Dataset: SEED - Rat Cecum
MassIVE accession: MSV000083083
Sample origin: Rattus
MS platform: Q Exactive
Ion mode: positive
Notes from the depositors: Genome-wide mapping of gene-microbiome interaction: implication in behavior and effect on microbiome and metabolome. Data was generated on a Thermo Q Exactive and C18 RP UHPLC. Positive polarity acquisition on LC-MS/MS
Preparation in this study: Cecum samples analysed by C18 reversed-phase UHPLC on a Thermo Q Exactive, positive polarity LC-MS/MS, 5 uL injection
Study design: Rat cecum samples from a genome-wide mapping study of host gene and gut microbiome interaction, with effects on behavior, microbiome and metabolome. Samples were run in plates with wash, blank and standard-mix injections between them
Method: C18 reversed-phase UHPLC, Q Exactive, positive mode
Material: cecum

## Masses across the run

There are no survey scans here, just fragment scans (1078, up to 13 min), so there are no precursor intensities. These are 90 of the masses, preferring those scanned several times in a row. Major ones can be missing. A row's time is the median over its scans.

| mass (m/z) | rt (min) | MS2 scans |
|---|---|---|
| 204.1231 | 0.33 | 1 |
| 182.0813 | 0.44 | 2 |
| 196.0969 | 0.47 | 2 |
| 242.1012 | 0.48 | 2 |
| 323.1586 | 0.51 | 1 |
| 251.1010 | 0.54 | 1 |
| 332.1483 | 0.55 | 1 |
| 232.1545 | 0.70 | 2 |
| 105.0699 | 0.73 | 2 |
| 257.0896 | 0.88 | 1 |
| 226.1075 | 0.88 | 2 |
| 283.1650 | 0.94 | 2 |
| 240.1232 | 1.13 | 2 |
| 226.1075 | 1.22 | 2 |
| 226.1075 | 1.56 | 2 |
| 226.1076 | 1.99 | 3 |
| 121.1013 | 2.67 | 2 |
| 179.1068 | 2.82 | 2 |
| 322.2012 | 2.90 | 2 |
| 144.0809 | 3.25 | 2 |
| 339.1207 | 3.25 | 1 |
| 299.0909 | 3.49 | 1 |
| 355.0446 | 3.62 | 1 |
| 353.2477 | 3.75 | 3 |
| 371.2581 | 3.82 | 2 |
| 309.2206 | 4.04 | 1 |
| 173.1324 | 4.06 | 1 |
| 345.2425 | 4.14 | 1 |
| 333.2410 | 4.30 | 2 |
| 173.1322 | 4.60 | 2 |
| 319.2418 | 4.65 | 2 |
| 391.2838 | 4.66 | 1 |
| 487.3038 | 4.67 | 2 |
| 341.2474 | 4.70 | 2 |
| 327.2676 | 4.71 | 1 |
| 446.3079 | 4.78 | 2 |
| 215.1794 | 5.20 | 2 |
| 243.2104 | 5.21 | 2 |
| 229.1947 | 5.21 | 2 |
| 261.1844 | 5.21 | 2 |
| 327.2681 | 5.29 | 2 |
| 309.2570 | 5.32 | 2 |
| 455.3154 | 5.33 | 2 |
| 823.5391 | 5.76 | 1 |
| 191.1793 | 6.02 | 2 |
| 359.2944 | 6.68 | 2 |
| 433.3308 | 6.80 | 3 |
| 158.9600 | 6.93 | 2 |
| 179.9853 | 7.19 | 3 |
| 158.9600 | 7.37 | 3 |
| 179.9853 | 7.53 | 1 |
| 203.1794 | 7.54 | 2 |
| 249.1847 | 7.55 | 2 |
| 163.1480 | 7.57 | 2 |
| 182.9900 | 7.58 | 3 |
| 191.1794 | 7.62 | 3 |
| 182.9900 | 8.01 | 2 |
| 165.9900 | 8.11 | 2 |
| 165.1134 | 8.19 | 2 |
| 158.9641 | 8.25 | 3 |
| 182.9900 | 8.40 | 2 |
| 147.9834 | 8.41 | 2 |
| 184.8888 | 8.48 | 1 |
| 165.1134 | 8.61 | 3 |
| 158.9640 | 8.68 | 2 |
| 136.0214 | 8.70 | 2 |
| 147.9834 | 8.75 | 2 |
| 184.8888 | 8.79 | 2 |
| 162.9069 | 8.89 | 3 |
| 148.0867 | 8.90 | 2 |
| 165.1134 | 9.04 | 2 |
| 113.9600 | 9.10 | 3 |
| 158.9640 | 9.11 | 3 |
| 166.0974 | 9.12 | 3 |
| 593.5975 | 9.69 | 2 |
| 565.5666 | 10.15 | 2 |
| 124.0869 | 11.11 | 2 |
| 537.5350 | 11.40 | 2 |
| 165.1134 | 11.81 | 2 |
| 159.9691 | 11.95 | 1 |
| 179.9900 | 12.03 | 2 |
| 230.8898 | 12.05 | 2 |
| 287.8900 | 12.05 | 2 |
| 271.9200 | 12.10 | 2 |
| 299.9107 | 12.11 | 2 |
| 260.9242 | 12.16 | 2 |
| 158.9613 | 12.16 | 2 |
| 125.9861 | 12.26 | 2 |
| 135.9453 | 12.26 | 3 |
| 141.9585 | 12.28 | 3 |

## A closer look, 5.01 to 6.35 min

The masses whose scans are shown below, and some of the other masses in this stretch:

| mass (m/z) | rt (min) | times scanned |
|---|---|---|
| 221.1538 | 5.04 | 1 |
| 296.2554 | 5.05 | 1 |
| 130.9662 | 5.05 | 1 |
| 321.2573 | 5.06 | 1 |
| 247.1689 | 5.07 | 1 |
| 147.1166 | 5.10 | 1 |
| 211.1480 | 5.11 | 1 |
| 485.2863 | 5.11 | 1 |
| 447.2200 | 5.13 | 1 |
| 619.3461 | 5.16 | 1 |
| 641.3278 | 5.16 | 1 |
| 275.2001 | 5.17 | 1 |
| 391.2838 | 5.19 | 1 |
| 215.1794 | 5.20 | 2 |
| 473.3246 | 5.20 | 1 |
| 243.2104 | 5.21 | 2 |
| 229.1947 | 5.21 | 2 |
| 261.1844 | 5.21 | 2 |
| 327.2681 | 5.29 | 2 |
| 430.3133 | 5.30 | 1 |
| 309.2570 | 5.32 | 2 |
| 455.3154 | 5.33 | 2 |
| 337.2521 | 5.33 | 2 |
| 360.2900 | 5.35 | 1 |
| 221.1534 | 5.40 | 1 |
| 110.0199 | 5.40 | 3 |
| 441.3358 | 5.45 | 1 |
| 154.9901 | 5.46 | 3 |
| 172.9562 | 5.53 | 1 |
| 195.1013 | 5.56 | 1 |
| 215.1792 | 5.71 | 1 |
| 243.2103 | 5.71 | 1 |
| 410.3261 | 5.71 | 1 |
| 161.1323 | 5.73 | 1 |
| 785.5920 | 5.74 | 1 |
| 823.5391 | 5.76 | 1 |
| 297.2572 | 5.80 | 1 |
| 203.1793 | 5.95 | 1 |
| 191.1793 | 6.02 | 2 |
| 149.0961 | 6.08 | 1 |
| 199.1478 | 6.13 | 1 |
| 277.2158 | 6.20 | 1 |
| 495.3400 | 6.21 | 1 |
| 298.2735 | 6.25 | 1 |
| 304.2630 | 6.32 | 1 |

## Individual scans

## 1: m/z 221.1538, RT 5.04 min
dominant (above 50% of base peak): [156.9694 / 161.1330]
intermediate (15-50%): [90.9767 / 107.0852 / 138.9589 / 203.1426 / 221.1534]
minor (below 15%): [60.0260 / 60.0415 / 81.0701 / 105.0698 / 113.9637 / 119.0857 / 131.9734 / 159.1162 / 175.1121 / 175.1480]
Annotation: Ion formula probably C14H21O2+.

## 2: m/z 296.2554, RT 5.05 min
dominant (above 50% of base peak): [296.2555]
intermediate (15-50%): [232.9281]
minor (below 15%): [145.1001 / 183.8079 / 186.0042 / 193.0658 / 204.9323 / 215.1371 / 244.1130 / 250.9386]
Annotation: The ion is C16H35NNaO2+. This ion alone may not settle the call.

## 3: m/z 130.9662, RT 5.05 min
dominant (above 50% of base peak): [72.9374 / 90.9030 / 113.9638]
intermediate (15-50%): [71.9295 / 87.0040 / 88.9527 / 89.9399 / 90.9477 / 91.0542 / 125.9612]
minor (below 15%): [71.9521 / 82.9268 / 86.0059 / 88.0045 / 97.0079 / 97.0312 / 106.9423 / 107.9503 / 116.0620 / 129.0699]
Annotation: Likely inorganic or metal-containing ion.

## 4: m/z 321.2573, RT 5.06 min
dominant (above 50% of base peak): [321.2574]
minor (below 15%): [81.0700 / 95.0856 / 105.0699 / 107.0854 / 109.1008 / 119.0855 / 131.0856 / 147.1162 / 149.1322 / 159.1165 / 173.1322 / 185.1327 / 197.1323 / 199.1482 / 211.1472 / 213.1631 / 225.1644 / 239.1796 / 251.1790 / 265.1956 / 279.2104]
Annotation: Ion formula probably C24H33+. This scan alone may not settle the call.
Peak assignments:
81.0700: C6H9+
95.0856: C7H11+
105.0699: C8H9+
107.0854: C8H11+
109.1008: C8H13+
119.0855: C9H11+
131.0856: C10H11+ (loss of C14H22)
147.1162: C11H15+ (loss of C13H18)
149.1322: C11H17+ (loss of C13H16)
159.1165: C12H15+ (loss of C12H18)
173.1322: C13H17+ (loss of C11H16)
185.1327: C14H17+ (loss of C10H16)
197.1323: C15H17+ (loss of C9H16)
199.1482: C15H19+ (loss of C9H14)
211.1472: C16H19+ (loss of C8H14)
213.1631: C16H21+ (loss of C8H12)
225.1644: C17H21+ (loss of C7H12)
239.1796: C18H23+ (loss of C6H10)
251.1790: C19H23+ (loss of C5H10)
265.1956: C20H25+ (loss of C4H8)
279.2104: C21H27+ (loss of C3H6)
321.2574: C24H33+ precursor

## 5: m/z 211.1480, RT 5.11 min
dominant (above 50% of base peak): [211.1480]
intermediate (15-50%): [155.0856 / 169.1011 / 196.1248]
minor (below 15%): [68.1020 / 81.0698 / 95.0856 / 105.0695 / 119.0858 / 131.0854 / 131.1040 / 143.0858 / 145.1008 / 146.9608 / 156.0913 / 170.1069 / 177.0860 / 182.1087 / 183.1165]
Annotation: The ion is C16H19+.
Peak assignments:
81.0698: C6H9+ (loss of C10H10)
95.0856: C7H11+ (loss of C9H8)
105.0695: C8H9+ (loss of C8H10)
119.0858: C9H11+ (loss of C7H8)
143.0858: C11H11+ (loss of C5H8)
145.1008: C11H13+ (loss of C5H6)
155.0856: C12H11+ (loss of C4H8)
169.1011: C13H13+ (loss of C3H6)
183.1165: C14H15+ (loss of C2H4)
196.1248: C15H16+•
211.1480: C16H19+ precursor

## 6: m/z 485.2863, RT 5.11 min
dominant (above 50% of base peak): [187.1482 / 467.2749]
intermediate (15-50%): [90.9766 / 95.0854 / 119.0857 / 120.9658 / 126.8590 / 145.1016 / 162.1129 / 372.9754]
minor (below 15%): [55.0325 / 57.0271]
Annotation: Neutral losses: H2O to 467.2749. By mass alone: 162.1129 C7H16NO3+, 145.1016 C11H13+, 119.0857 C9H11+, 95.0854 C7H11+. Tentative formulas, best first: C24H41N2O8+, score 0.44.

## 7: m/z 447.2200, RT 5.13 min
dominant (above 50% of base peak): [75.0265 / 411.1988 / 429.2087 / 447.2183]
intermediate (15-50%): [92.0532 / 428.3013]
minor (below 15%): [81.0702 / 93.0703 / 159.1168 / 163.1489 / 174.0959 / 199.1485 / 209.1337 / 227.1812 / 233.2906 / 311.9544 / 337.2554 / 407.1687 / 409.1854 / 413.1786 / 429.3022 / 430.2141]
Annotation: Neutral losses: H2O to 429.2087, 2 H2O to 411.1988. By mass alone: 159.1168 C12H15+, 81.0702 C6H9+. Tentative formulas, best first: C25H35O5S+, score 0.38.

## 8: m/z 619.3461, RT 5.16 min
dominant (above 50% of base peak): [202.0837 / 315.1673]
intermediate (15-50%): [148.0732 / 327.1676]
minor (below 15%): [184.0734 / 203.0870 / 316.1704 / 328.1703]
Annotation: [M+Na]+ of C33H48N4O6, probably Stercobilinogen, CCC1C(=O)NC(Cc2[nH]c(Cc3[nH]c(CC4NC(=O)C(C)C4CC)c(C)c3CCC(=O)O)c(CCC(=O)O)c2C)C1C.
Peak assignments:
148.0732: C7H11NNaO+
202.0837: C10H13NNaO2+
Possible structures for C33H48N4O6 [M+Na]+ (probability):
Stercobilinogen, CCC1C(=O)NC(Cc2[nH]c(Cc3[nH]c(CC4NC(=O)C(C)C4CC)c(C)c3CCC(=O)O)c(CCC(=O)O)c2C)C1C (77%)
none of these (23%)

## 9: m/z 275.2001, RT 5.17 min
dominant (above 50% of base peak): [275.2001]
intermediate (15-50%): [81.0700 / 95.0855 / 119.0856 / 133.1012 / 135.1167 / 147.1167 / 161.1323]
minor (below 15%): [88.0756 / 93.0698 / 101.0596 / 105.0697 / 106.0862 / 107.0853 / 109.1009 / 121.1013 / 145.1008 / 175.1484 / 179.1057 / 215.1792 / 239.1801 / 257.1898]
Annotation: Neutral losses: H2O to 257.1898, 2 H2O to 239.1801, C2H4O2 to 215.1792. By mass alone: 161.1323 C12H17+, 147.1167 C11H15+, 145.1008 C11H13+, 135.1167 C10H15+, 133.1012 C10H13+, 121.1013 C9H13+, 119.0856 C9H11+, 109.1009 C8H13+, 107.0853 C8H11+, 105.0697 C8H9+, 101.0596 C5H9O2+, 95.0855 C7H11+, 93.0698 C7H9+, 81.0700 C6H9+.

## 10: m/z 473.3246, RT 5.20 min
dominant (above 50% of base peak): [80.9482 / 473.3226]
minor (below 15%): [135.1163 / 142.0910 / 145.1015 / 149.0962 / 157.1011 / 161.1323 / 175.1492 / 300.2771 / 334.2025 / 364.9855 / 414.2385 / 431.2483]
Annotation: By mass alone: 161.1323 C12H17+, 157.1011 C12H13+, 149.0962 C10H13O+, 145.1015 C11H13+, 135.1163 C10H15+.

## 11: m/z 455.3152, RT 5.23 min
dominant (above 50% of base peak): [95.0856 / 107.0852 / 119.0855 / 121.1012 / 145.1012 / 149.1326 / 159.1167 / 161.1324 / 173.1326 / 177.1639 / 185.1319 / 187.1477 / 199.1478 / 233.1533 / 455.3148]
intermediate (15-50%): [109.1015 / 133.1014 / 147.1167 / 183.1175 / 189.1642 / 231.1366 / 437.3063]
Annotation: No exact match. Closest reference: Platanic acid, CC(=O)C1CCC2(C(=O)O)CCC3(C)C(CCC4C5(C)CCC(O)C(C)(C)C5CCC43C)C12 ([M+H]+ 459.3469), shifted by -4.0313 (-H4). So [M+H]+ of C29H42O4. Most simply four fewer hydrogens (two more double bonds or rings), position undetermined. The formula is firmer than the structure.
Peak assignments:
95.0856: C7H11+
107.0852: C8H11+
109.1015: C8H13+
119.0855: C9H11+
121.1012: C9H13+
133.1014: C10H13+
145.1012: C11H13+
147.1167: C11H15+
149.1326: C11H17+
159.1167: C12H15+
161.1324: C12H17+
173.1326: C13H17+
177.1639: C13H21+
183.1175: C14H15+
185.1319: C14H17+
187.1477: C14H19+
189.1642: C14H21+
199.1478: C15H19+
233.1533: C15H21O2+
437.3063: C29H41O3+ (loss of H2O)
455.3148: C29H43O4+ precursor

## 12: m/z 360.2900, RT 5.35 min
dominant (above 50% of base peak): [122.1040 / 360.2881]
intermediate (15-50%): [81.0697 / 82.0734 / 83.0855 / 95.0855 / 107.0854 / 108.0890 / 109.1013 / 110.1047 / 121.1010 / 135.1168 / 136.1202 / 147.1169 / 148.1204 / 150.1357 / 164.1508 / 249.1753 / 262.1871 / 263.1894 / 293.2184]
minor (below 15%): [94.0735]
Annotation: Ion formula probably C23H38NO2+. This ion alone may not settle the call.

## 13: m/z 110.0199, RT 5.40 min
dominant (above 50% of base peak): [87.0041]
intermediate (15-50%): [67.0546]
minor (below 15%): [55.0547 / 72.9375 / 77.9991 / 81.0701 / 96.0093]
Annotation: Likely inorganic or metal-containing ion. This scan alone may not settle the call.

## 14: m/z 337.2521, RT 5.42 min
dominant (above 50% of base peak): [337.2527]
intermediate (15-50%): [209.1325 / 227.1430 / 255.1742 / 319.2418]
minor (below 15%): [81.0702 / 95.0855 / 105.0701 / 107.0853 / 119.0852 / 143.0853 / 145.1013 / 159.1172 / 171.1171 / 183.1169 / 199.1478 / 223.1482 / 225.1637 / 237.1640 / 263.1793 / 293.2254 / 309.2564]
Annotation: Ion formula probably C24H33O+. This scan alone may not settle the call.
Peak assignments:
81.0702: C6H9+
95.0855: C7H11+
105.0701: C8H9+
107.0853: C8H11+
119.0852: C9H11+
143.0853: C11H11+ (loss of C13H22O)
145.1013: C11H13+ (loss of C13H20O)
159.1172: C12H15+ (loss of C12H18O)
171.1171: C13H15+ (loss of C11H18O)
183.1169: C14H15+ (loss of C10H18O)
199.1478: C15H19+ (loss of C9H14O)
209.1325: C16H17+ (loss of C8H16O)
223.1482: C17H19+ (loss of C7H14O)
225.1637: C17H21+ (loss of C7H12O)
227.1430: C16H19O+ (loss of C8H14)
237.1640: C18H21+ (loss of C6H12O)
255.1742: C18H23O+ (loss of C6H10)
263.1793: C20H23+ (loss of C4H10O)
293.2254: C22H29+ (loss of C2H4O)
309.2564: C23H33+ (loss of CO)
319.2418: C24H31+ (loss of H2O)
337.2527: C24H33O+ precursor

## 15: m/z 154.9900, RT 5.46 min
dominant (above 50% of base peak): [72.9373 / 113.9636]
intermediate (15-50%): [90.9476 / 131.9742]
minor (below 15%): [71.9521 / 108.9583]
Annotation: Likely inorganic or metal-containing ion.

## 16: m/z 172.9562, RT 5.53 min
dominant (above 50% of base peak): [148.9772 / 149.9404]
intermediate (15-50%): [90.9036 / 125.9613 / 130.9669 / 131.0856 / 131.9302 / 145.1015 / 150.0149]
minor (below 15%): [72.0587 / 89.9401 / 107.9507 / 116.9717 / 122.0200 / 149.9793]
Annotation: Likely inorganic or metal-containing ion.

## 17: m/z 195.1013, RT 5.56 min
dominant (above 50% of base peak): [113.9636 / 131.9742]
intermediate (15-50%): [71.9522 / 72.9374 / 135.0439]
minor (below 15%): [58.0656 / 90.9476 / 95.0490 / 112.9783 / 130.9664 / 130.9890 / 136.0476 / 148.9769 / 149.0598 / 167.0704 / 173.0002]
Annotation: Likely formula C11H14O3 ([M+H]+, ion C11H15O3+). Some main peaks are unassigned, so the spectrum may be mixed.

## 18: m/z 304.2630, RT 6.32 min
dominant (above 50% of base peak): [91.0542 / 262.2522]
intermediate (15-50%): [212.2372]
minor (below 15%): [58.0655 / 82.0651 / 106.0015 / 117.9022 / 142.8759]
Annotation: The ion is C20H34NO+.
Peak assignments:
58.0655: C3H8N+
82.0651: C5H8N+
91.0542: C7H7+
212.2372: C14H30N+ (loss of C6H4O)
262.2522: C18H32N+ (loss of C2H2O)
Possible structures for C20H33NO [M+H]+ (probability):
N-(12-phenyldodecyl)acetamide, CC(=O)NCCCCCCCCCCCCc1ccccc1 (47%)
N-(4-dodecylphenyl)acetamide, CCCCCCCCCCCCc1ccc(NC(C)=O)cc1 (5%)
none of these (48%)

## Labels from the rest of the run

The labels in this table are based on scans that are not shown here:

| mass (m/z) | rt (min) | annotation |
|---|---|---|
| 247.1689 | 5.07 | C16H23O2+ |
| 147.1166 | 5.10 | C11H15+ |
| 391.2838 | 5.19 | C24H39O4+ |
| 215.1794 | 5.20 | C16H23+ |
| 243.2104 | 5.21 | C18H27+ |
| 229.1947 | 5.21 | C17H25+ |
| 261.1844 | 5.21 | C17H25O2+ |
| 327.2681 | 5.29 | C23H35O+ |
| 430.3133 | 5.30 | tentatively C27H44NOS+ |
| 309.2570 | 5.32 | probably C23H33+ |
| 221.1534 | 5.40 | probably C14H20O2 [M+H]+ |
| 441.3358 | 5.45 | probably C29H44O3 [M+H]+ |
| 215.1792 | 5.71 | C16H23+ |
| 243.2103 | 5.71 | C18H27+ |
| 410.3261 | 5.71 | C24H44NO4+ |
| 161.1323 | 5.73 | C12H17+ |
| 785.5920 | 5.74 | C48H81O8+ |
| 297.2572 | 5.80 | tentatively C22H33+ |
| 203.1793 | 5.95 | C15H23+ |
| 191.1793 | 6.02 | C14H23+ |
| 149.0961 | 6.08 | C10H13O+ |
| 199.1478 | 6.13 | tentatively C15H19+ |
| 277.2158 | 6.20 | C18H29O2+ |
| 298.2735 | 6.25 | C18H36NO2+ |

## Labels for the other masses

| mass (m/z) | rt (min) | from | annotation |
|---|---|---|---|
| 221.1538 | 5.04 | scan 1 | tentatively C14H21O2+ |
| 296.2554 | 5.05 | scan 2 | probably C16H35NNaO2+ |
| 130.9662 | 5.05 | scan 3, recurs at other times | probably an inorganic or metal-containing ion (perhaps background, or a peak's tail) |
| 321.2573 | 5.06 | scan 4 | tentatively C24H33+ |
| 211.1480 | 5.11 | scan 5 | C16H19+ |
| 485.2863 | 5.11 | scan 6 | not assigned |
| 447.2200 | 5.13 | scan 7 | not assigned |
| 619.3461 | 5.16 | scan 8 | likely Stercobilinogen, C33H48N4O6 [M+Na]+ |
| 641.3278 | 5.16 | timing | probably [M+2Na-H]+ of the molecule that gives 619.3461 (likely Stercobilinogen) |
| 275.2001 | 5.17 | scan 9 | not assigned |
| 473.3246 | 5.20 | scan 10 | not assigned |
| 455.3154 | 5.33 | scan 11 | probably C29H42O4 [M+H]+ |
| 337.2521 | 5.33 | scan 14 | tentatively C24H33O+ |
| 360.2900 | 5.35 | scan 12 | tentatively C23H38NO2+ |
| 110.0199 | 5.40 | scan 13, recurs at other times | probably an inorganic or metal-containing ion (perhaps background, or a peak's tail) |
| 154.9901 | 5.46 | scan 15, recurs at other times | probably an inorganic or metal-containing ion (perhaps background, or a peak's tail) |
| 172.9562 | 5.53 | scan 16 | probably an inorganic or metal-containing ion |
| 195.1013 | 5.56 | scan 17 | probably C11H14O3 [M+H]+ (the spectrum may be mixed) |
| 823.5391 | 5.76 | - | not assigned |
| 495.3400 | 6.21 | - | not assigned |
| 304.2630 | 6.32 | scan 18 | C20H34NO+ |

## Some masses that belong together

- At 5.16 min, 2 masses probably come from one molecule, likely Stercobilinogen (C33H48N4O6): 619.3461 [M+Na]+ and 641.3278 [M+2Na-H]+.